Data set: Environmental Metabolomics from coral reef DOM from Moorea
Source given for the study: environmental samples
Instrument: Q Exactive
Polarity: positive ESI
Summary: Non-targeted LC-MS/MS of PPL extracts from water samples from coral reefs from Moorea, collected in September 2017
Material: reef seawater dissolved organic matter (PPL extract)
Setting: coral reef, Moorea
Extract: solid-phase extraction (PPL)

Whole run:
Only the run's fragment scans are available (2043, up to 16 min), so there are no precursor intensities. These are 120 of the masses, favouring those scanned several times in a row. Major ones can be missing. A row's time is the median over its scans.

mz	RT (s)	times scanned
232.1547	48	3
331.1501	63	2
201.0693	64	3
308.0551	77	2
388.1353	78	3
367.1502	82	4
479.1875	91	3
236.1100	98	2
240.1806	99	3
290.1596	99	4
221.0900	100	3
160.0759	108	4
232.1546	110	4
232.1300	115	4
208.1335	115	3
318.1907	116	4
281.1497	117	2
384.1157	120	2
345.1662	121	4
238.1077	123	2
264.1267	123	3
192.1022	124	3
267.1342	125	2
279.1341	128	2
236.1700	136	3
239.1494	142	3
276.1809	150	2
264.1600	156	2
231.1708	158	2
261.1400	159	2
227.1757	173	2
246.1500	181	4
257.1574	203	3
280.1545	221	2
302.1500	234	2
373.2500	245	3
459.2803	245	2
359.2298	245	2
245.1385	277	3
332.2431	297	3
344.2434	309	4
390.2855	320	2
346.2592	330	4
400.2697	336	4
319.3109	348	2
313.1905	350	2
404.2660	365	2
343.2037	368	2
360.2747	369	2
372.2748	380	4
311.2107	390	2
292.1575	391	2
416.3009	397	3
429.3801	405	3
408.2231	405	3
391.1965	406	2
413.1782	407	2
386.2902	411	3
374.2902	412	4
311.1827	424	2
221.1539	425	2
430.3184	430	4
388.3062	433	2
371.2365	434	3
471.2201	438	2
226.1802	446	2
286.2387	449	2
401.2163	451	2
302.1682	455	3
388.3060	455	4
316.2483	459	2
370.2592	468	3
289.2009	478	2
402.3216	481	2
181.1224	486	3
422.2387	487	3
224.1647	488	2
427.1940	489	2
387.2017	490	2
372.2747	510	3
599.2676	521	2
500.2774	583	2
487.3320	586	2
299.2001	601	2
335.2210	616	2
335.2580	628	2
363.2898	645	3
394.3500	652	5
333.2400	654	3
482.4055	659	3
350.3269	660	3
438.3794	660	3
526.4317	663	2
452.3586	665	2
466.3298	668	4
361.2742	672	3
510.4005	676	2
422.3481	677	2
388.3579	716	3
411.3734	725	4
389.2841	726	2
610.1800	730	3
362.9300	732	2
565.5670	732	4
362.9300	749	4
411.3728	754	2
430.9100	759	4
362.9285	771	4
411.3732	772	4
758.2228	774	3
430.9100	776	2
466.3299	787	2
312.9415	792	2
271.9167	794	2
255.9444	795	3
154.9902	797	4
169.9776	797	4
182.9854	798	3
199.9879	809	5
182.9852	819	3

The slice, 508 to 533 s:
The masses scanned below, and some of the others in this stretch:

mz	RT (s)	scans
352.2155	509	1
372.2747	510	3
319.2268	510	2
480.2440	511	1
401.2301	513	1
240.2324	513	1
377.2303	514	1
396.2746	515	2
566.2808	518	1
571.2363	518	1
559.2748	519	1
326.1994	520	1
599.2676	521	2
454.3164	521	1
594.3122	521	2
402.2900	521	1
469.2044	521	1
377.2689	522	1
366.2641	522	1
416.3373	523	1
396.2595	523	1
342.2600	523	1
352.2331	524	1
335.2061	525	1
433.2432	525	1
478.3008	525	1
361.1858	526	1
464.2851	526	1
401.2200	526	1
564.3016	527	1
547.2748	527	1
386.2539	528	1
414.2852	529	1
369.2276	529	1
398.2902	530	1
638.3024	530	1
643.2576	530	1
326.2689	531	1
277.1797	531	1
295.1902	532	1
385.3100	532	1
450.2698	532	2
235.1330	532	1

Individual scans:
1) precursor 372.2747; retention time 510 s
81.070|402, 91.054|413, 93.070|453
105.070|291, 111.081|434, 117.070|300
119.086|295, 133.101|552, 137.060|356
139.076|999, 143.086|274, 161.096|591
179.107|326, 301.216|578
C20H38NO5+; most likely C20H34O5 as [M+NH4]+. No structure assigned. Confidence 0.98.
Peak formulas, by exact mass: 81.070 C6H9+ | 91.054 C7H7+ | 93.070 C7H9+ | 105.070 C8H9+ | 111.081 C7H11O+ | 117.070 C9H9+ | 119.086 C9H11+ | 133.101 C10H13+ | 137.060 C8H9O2+ | 139.076 C8H11O2+ | 143.086 C11H11+ | 161.096 C11H13O+ | 179.107 C11H15O2+ | 301.216 C20H29O2+

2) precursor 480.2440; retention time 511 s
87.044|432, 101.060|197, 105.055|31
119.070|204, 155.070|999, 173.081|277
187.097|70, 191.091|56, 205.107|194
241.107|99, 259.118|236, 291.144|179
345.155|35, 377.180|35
C21H38NO11+; most likely C21H34O11 as [M+NH4]+. No structure assigned. Confidence 0.99.
Chance of each structure for C21H34O11 [M+NH4]+: COC(=O)CC(C)OC(=O)CC(C)OC(=O)CC(C)OC(=O)CC(C)OC(=O)CC(C)O (in silico) 0.18 | other 0.82
Peak formulas, by exact mass: 87.044 C4H7O2+ | 101.060 C5H9O2+ | 119.070 C5H11O3+ | 155.070 C8H11O3+ | 173.081 C8H13O4+ | 187.097 C9H15O4+ | 191.091 C8H15O5+ | 205.107 C9H17O5+ | 241.107 C12H17O5+ | 259.118 C12H19O6+ | 291.144 C13H23O7+

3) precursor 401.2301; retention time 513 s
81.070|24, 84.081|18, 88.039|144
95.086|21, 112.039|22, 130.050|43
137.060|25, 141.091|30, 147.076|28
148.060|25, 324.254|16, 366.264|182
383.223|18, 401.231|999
Fragments with one fitting formula: 147.076 C5H11N2O3+, 130.050 C5H8NO3+, 112.039 C5H6NO2+, 95.086 C7H11+, 88.039 C3H6NO2+, 84.081 C5H10N+, 81.070 C6H9+. Formula: undetermined. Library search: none.

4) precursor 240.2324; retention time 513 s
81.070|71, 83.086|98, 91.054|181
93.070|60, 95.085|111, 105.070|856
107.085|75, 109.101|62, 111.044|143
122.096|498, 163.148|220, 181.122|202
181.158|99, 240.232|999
Ion formula C15H30NO+; adduct and structure open. Confidence 0.99.
Peak formulas, by exact mass: 81.070 C6H9+ | 83.086 C6H11+ | 91.054 C7H7+ | 93.070 C7H9+ | 95.085 C7H11+ | 105.070 C8H9+ | 107.085 C8H11+ | 109.101 C8H13+ | 122.096 C8H12N+ | 163.148 C12H19+ | 181.158 C12H21O+ | 240.232 precursor

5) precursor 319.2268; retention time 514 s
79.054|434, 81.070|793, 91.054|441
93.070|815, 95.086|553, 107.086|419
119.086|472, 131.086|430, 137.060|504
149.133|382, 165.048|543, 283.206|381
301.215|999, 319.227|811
Appears at about the same time as scan 1, and together they fit one molecule, C20H34O5, as [M+NH4]+ there and [M+H-2H2O]+ here. That would make the ion C20H31O3+.
Peak formulas, by exact mass: 79.054 C6H7+ | 81.070 C6H9+ | 91.054 C7H7+ | 93.070 C7H9+ | 95.086 C7H11+ | 107.086 C8H11+ | 119.086 C9H11+ | 131.086 C10H11+ | 137.060 C8H9O2+ | 149.133 C11H17+ | 283.206 C20H27O+ | 301.215 C20H29O2+ | 319.227 precursor

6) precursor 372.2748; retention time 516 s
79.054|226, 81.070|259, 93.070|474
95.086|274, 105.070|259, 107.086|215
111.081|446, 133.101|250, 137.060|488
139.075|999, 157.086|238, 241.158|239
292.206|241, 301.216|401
C20H38NO5+; most likely C20H34O5 as [M+NH4]+. No structure assigned. Confidence 0.97. Likely class: Fatty Acyls.
Peak formulas, by exact mass: 79.054 C6H7+ | 81.070 C6H9+ | 93.070 C7H9+ | 95.086 C7H11+ | 105.070 C8H9+ | 107.086 C8H11+ | 111.081 C7H11O+ | 133.101 C10H13+ | 137.060 C8H9O2+ | 139.075 C8H11O2+ | 157.086 C8H13O3+ | 241.158 C17H21O+ | 301.216 C20H29O2+

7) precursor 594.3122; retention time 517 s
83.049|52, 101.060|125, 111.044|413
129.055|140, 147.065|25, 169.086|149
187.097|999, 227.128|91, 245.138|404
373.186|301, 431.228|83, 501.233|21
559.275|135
C27H48NO13+; most likely C27H44O13 as [M+NH4]+. No structure assigned. Confidence 0.98.
Peak formulas, by exact mass: 83.049 C5H7O+ | 101.060 C5H9O2+ | 111.044 C6H7O2+ | 129.055 C6H9O3+ | 169.086 C9H13O3+ | 187.097 C9H15O4+ | 227.128 C12H19O4+ | 245.138 C12H21O5+ | 373.186 C18H29O8+ | 431.228 C21H35O9+ | 559.275 C27H43O12+

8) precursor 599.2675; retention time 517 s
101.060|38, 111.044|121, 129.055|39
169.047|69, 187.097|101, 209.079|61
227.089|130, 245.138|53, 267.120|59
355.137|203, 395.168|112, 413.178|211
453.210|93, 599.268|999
Elutes with scan 7, and together they fit one molecule, C27H44O13, as [M+NH4]+ there and [M+Na]+ here. That would make the ion C27H44NaO13+.
Peak formulas, by exact mass: 101.060 C5H9O2+ | 111.044 C6H7O2+ | 129.055 C6H9O3+ | 169.047 C6H10NaO4+ | 187.097 C9H15O4+ | 209.079 C9H14NaO4+ | 227.089 C9H16NaO5+ | 245.138 C12H21O5+ | 267.120 C12H20NaO5+ | 355.137 C15H24NaO8+ | 395.168 C18H28NaO8+ | 413.178 C18H30NaO9+ | 453.210 C21H34NaO9+ | 599.268 precursor

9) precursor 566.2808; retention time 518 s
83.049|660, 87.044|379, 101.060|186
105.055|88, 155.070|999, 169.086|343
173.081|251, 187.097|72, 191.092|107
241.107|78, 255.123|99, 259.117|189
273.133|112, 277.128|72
C25H44NO13+; most likely C25H40O13 as [M+NH4]+. No structure assigned. Confidence 1.00. Likely class: Carboxylic acids and derivatives.
Peak formulas, by exact mass: 83.049 C5H7O+ | 87.044 C4H7O2+ | 101.060 C5H9O2+ | 105.055 C4H9O3+ | 155.070 C8H11O3+ | 169.086 C9H13O3+ | 173.081 C8H13O4+ | 187.097 C9H15O4+ | 191.092 C8H15O5+ | 241.107 C12H17O5+ | 255.123 C13H19O5+ | 259.117 C12H19O6+ | 273.133 C13H21O6+ | 277.128 C12H21O7+

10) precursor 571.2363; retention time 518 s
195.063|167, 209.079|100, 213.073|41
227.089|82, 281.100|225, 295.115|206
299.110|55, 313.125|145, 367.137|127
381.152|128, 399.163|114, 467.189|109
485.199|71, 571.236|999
Elutes with scan 9, and together they fit one molecule, C25H40O13, as [M+NH4]+ there and [M+Na]+ here. That would make the ion C25H40NaO13+.
Chance of each structure for C25H40O13 [M+Na]+: COC(=O)CC(C)OC(=O)CC(C)OC(=O)CC(C)OC(=O)CC(C)OC(=O)CC(C)OC(=O)CC(C)O (in silico) 0.08 | CCC(O)C(=O)OC(CC)C(=O)OC(CC)C(=O)OC(CC)C(=O)OC(CC)C(=O)OC(CC)C(=O)OC 0.05 | other 0.87
Peak formulas, by exact mass: 195.063 C8H12NaO4+ | 209.079 C9H14NaO4+ | 213.073 C8H14NaO5+ | 227.089 C9H16NaO5+ | 281.100 C12H18NaO6+ | 295.115 C13H20NaO6+ | 299.110 C12H20NaO7+ | 313.125 C13H22NaO7+ | 367.137 C16H24NaO8+ | 381.152 C17H26NaO8+ | 399.163 C17H28NaO9+ | 485.199 C21H34NaO11+ | 571.236 precursor

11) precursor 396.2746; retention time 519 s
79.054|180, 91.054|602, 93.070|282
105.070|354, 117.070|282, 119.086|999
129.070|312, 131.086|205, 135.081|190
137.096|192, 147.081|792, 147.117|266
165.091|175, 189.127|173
C22H38NO5+; most likely C22H34O5 as [M+NH4]+. No structure assigned. Confidence 0.86.
Peak formulas, by exact mass: 79.054 C6H7+ | 91.054 C7H7+ | 93.070 C7H9+ | 105.070 C8H9+ | 117.070 C9H9+ | 119.086 C9H11+ | 129.070 C10H9+ | 131.086 C10H11+ | 135.081 C9H11O+ | 137.096 C9H13O+ | 147.081 C10H11O+ | 147.117 C11H15+ | 165.091 C10H13O2+ | 189.127 C13H17O+

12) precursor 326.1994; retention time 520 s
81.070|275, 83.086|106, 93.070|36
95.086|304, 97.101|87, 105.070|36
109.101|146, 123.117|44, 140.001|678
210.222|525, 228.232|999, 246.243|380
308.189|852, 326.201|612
C14H32NO5S+; most likely C14H31NO5S as [M+H]+. No structure assigned. Confidence 0.96.
Chance of each structure for C14H31NO5S [M+H]+: CCCCCCCCCCCC(O)C(N)COS(=O)(=O)O (in silico) 0.14 | other 0.86
Peak formulas, by exact mass: 81.070 C6H9+ | 83.086 C6H11+ | 95.086 C7H11+ | 97.101 C7H13+ | 109.101 C8H13+ | 123.117 C9H15+ | 140.001 C2H6NO4S+ | 228.232 C14H30NO+ | 246.243 C14H32NO2+ | 308.189 C14H30NO4S+ | 326.201 precursor

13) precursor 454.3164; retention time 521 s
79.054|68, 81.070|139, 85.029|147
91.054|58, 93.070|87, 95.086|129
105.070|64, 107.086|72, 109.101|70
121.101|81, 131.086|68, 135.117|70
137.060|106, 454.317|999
Lipid: CAR 18:3;O2 (C25H43NO6, [M+H]+).
Peak formulas, by exact mass: 79.054 C6H7+ | 81.070 C6H9+ | 85.029 C4H5O2+ | 91.054 C7H7+ | 93.070 C7H9+ | 95.086 C7H11+ | 105.070 C8H9+ | 107.086 C8H11+ | 109.101 C8H13+ | 121.101 C9H13+ | 131.086 C10H11+ | 135.117 C10H15+ | 137.060 C8H9O2+ | 454.317 precursor

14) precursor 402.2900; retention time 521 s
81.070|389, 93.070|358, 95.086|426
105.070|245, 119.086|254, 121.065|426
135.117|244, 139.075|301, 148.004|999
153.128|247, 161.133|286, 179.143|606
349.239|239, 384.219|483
Fragments with one fitting formula: 161.133 C12H17+, 153.128 C10H17O+, 135.117 C10H15+, 121.065 C8H9O+, 119.086 C9H11+, 105.070 C8H9+, 95.086 C7H11+, 93.070 C7H9+, 81.070 C6H9+. Formula: undetermined. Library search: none.

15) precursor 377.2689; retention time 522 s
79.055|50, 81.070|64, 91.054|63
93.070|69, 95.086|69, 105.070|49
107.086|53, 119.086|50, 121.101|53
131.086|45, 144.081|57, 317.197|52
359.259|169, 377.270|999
Ion formula C23H37O4+; adduct and structure open. Confidence 0.98.
Peak formulas, by exact mass: 79.055 C6H7+ | 81.070 C6H9+ | 91.054 C7H7+ | 93.070 C7H9+ | 95.086 C7H11+ | 105.070 C8H9+ | 107.086 C8H11+ | 119.086 C9H11+ | 121.101 C9H13+ | 131.086 C10H11+ | 359.259 C23H35O3+ | 377.270 precursor

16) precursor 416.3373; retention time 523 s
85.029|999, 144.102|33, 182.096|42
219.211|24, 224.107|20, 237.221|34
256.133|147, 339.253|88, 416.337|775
Level 3: CAR 16:0;O | C23H45NO5 | [M+H]+.
Peak formulas, by exact mass: 85.029 C4H5O2+ | 339.253 C20H35O4+ | 416.337 precursor

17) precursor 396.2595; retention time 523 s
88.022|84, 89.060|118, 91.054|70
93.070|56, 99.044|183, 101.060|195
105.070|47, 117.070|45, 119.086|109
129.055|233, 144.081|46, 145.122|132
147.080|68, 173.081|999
C18H38NO8+; most likely C18H34O8 as [M+NH4]+. No structure assigned. Confidence 0.94.
Chance of each structure for C18H34O8 [M+NH4]+: CCCCOCCOCCOCCOCCOC(=O)CCCC(=O)OC (in silico) 0.19 | other 0.81
Peak formulas, by exact mass: 89.060 C4H9O2+ | 91.054 C7H7+ | 93.070 C7H9+ | 99.044 C5H7O2+ | 101.060 C5H9O2+ | 105.070 C8H9+ | 117.070 C9H9+ | 119.086 C9H11+ | 129.055 C6H9O3+ | 145.122 C8H17O2+ | 147.080 C10H11O+ | 173.081 C8H13O4+

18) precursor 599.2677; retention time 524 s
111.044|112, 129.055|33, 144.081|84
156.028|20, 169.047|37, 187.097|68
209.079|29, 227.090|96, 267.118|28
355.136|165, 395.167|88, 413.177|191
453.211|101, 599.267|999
Appears at about the same time as scan 7, and the two masses fit one molecule, C27H44O13, as [M+NH4]+ there and [M+Na]+ here. That would make the ion C27H44NaO13+.
Peak formulas, by exact mass: 111.044 C6H7O2+ | 129.055 C6H9O3+ | 169.047 C6H10NaO4+ | 187.097 C9H15O4+ | 209.079 C9H14NaO4+ | 227.090 C9H16NaO5+ | 355.136 C15H24NaO8+ | 395.167 C18H28NaO8+ | 413.177 C18H30NaO9+ | 453.211 C21H34NaO9+ | 599.267 precursor

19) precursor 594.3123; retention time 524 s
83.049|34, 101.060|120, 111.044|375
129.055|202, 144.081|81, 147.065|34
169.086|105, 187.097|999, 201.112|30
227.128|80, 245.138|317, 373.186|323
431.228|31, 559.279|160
C27H48NO13+; most likely C27H44O13 as [M+NH4]+. No structure assigned. Confidence 0.97.
Peak formulas, by exact mass: 101.060 C5H9O2+ | 111.044 C6H7O2+ | 129.055 C6H9O3+ | 169.086 C9H13O3+ | 187.097 C9H15O4+ | 227.128 C12H19O4+ | 245.138 C12H21O5+ | 373.186 C18H29O8+

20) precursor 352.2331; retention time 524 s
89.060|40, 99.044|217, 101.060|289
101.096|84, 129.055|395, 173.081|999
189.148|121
C16H34NO7+; most likely C16H30O7 as [M+NH4]+. No structure assigned. Confidence 0.98.
Chance of each structure for C16H30O7 [M+NH4]+: CCCCOCCOCCOCCOC(=O)CCCC(=O)OC (in silico) 0.18 | other 0.82
Peak formulas, by exact mass: 99.044 C5H7O2+ | 101.060 C5H9O2+ | 101.096 C6H13O+ | 129.055 C6H9O3+ | 173.081 C8H13O4+ | 189.148 C10H21O3+

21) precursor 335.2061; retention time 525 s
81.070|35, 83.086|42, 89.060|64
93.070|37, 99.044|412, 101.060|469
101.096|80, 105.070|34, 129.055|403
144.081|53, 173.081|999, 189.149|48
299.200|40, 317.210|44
Appears at about the same time as scan 20, and together they fit one molecule, C16H30O7, as [M+NH4]+ there and [M+H]+ here. So this ion is probably C16H31O7+.
Chance of each structure for C16H30O7 [M+H]+: CCCCOCCOCCOCCOC(=O)CCCC(=O)OC (in silico) 0.15 | other 0.85
Peak formulas, by exact mass: 83.086 C6H11+ | 89.060 C4H9O2+ | 99.044 C5H7O2+ | 101.060 C5H9O2+ | 101.096 C6H13O+ | 129.055 C6H9O3+ | 173.081 C8H13O4+ | 189.149 C10H21O3+

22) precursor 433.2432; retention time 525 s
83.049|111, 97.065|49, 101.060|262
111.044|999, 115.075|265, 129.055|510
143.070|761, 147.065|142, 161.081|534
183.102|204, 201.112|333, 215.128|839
C21H37O9+; most likely C21H36O9 as [M+H]+. No structure assigned. Confidence 0.75.
Peak formulas, by exact mass: 83.049 C5H7O+ | 97.065 C6H9O+ | 101.060 C5H9O2+ | 111.044 C6H7O2+ | 115.075 C6H11O2+ | 129.055 C6H9O3+ | 143.070 C7H11O3+ | 147.065 C6H11O4+ | 161.081 C7H13O4+ | 183.102 C10H15O3+ | 201.112 C10H17O4+ | 215.128 C11H19O4+

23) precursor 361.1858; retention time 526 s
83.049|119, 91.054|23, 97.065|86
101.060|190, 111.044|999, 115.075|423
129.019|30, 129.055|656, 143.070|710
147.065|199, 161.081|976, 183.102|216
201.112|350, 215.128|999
C17H29O8+; most likely C17H28O8 as [M+H]+. No structure assigned. Confidence 0.97.
Peak formulas, by exact mass: 83.049 C5H7O+ | 97.065 C6H9O+ | 101.060 C5H9O2+ | 111.044 C6H7O2+ | 115.075 C6H11O2+ | 129.055 C6H9O3+ | 143.070 C7H11O3+ | 147.065 C6H11O4+ | 161.081 C7H13O4+ | 183.102 C10H15O3+ | 201.112 C10H17O4+ | 215.128 C11H19O4+

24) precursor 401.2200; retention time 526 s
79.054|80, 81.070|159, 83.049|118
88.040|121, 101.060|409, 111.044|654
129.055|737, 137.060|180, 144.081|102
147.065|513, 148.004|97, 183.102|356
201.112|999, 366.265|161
Ion formula C20H33O8+; adduct and structure open. Confidence 1.00.
Peak formulas, by exact mass: 79.054 C6H7+ | 81.070 C6H9+ | 83.049 C5H7O+ | 101.060 C5H9O2+ | 111.044 C6H7O2+ | 129.055 C6H9O3+ | 137.060 C8H9O2+ | 147.065 C6H11O4+ | 183.102 C10H15O3+ | 201.112 C10H17O4+

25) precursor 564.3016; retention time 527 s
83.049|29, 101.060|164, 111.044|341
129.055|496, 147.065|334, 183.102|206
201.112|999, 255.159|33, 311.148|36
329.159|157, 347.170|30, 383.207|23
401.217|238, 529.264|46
C26H46NO12+; most likely C26H42O12 as [M+NH4]+. No structure assigned. Confidence 0.98. Likely class: Carboxylic acids and derivatives.
Chance of each structure for C26H42O12 [M+NH4]+: O=C(O)CCCCC(=O)OCCCCOC(=O)CCCCC(=O)OCCCCOC(=O)CCCCC(=O)O (in silico) 0.18 | other 0.82
Peak formulas, by exact mass: 101.060 C5H9O2+ | 111.044 C6H7O2+ | 129.055 C6H9O3+ | 147.065 C6H11O4+ | 183.102 C10H15O3+ | 201.112 C10H17O4+ | 329.159 C16H25O7+ | 401.217 C20H33O8+ | 529.264 C26H41O11+

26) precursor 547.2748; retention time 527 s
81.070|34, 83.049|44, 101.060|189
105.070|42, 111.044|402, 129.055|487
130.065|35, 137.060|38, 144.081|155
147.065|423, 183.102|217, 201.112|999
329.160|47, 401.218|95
Comes out with scan 25, and the two masses fit one molecule, C26H42O12, as [M+NH4]+ there and [M+H]+ here. The ion is then C26H43O12+.
Chance of each structure for C26H42O12 [M+H]+: O=C(O)CCCCC(=O)OCCCCOC(=O)CCCCC(=O)OCCCCOC(=O)CCCCC(=O)O (in silico) 0.16 | other 0.84
Peak formulas, by exact mass: 83.049 C5H7O+ | 101.060 C5H9O2+ | 105.070 C8H9+ | 111.044 C6H7O2+ | 129.055 C6H9O3+ | 147.065 C6H11O4+ | 183.102 C10H15O3+ | 201.112 C10H17O4+ | 329.160 C16H25O7+ | 401.218 C20H33O8+

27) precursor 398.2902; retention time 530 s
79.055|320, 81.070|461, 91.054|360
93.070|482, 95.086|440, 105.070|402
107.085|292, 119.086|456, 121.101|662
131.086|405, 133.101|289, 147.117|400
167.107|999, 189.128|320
Ion formula C22H40NO5+; adduct and structure open. Confidence 1.00.
Peak formulas, by exact mass: 79.055 C6H7+ | 81.070 C6H9+ | 91.054 C7H7+ | 93.070 C7H9+ | 95.086 C7H11+ | 105.070 C8H9+ | 107.085 C8H11+ | 119.086 C9H11+ | 121.101 C9H13+ | 131.086 C10H11+ | 133.101 C10H13+ | 147.117 C11H15+ | 167.107 C10H15O2+ | 189.128 C13H17O+

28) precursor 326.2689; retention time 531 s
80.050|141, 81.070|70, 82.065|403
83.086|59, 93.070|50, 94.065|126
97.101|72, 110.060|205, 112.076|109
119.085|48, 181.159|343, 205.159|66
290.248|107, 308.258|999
Ion formula C19H36NO3+; adduct and structure open. Confidence 0.99.
Peak formulas, by exact mass: 80.050 C5H6N+ | 81.070 C6H9+ | 82.065 C5H8N+ | 83.086 C6H11+ | 93.070 C7H9+ | 94.065 C6H8N+ | 97.101 C7H13+ | 110.060 C6H8NO+ | 112.076 C6H10NO+ | 119.085 C9H11+ | 181.159 C12H21O+ | 290.248 C19H32NO+ | 308.258 C19H34NO2+

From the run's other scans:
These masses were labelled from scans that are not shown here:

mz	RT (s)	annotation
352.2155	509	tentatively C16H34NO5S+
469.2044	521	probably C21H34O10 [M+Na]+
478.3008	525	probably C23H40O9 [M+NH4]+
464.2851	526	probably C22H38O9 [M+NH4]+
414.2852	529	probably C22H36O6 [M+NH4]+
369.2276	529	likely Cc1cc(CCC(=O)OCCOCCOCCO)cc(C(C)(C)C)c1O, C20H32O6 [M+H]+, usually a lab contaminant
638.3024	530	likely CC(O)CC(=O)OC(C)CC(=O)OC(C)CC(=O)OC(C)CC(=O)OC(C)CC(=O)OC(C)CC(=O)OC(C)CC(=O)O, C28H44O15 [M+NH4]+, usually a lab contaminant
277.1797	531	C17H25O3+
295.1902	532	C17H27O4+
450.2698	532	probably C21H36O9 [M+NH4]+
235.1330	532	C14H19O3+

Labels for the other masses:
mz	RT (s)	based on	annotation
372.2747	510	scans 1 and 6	probably C20H34O5 [M+NH4]+
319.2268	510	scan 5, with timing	probably [M+H-2H2O]+ of the molecule that gives 372.2747 (C20H34O5)
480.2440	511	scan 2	probably C21H34O11 [M+NH4]+
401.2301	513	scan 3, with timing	probably [M+Na]+ of the molecule that gives 396.2746 (C22H34O5)
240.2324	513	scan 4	C15H30NO+
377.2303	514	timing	probably [M+Na]+ of the molecule that gives 372.2747 (C20H34O5)
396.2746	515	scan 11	probably C22H34O5 [M+NH4]+
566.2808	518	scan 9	probably C25H40O13 [M+NH4]+
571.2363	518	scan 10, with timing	probably [M+Na]+ of the molecule that gives 566.2808 (C25H40O13)
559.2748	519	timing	probably [M+H-H2O]+ of the molecule that gives 594.3122 (C27H44O13)
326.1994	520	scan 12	probably C14H31NO5S [M+H]+
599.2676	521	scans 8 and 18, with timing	probably [M+Na]+ of the molecule that gives 594.3122 (C27H44O13)
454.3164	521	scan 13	CAR 18:3;O2, C25H43NO6 [M+H]+
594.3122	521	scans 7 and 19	probably C27H44O13 [M+NH4]+
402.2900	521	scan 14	unknown
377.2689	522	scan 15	C23H37O4+
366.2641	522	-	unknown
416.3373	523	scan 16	CAR 16:0;O, C23H45NO5 [M+H]+
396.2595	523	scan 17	probably C18H34O8 [M+NH4]+
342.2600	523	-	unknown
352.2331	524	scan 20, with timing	probably [M+NH4]+ of the molecule that gives 335.2061 (C16H30O7)
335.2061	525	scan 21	probably C16H30O7 [M+H]+
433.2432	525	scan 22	probably C21H36O9 [M+H]+
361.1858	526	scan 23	probably C17H28O8 [M+H]+
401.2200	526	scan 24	C20H33O8+
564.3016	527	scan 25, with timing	probably [M+NH4]+ of the molecule that gives 547.2748 (C26H42O12)
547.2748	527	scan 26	probably C26H42O12 [M+H]+
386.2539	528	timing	probably [M+NH4]+ of the molecule that gives 369.2276 (likely Cc1cc(CCC(=O)OCCOCCOCCO)cc(C(C)(C)C)c1O), usually a lab contaminant
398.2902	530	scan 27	C22H40NO5+
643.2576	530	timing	probably [M+Na]+ of the molecule that gives 638.3024 (C28H44O15), usually a lab contaminant
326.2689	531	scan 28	C19H36NO3+
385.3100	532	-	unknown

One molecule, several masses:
- At 510 s, 3 masses probably come from one molecule, C20H34O5: 372.2747 [M+NH4]+, 377.2303 [M+Na]+ and 319.2268 [M+H-2H2O]+.
- At 515 s, 2 masses probably come from one molecule, C22H34O5: 396.2746 [M+NH4]+ and 401.2301 [M+Na]+.
- At 518 s, 2 masses probably come from one molecule, C25H40O13: 566.2808 [M+NH4]+ and 571.2363 [M+Na]+.
- At 521 s, 3 masses probably come from one molecule, C27H44O13: 594.3122 [M+NH4]+, 599.2676 [M+Na]+ and 559.2748 [M+H-H2O]+.
- At 525 s, 2 masses probably come from one molecule, C16H30O7: 335.2061 [M+H]+ and 352.2331 [M+NH4]+.
- At 527 s, 2 masses probably come from one molecule, C26H42O12: 547.2748 [M+H]+ and 564.3016 [M+NH4]+.
- At 529 s, 2 masses probably come from one molecule, likely Cc1cc(CCC(=O)OCCOCCOCCO)cc(C(C)(C)C)c1O (C20H32O6), usually a lab contaminant: 369.2276 [M+H]+ and 386.2539 [M+NH4]+.
- At 530 s, 2 masses probably come from one molecule, likely CC(O)CC(=O)OC(C)CC(=O)OC(C)CC(=O)OC(C)CC(=O)OC(C)CC(=O)OC(C)CC(=O)OC(C)CC(=O)O (C28H44O15), usually a lab contaminant: 638.3024 [M+NH4]+ and 643.2576 [M+Na]+.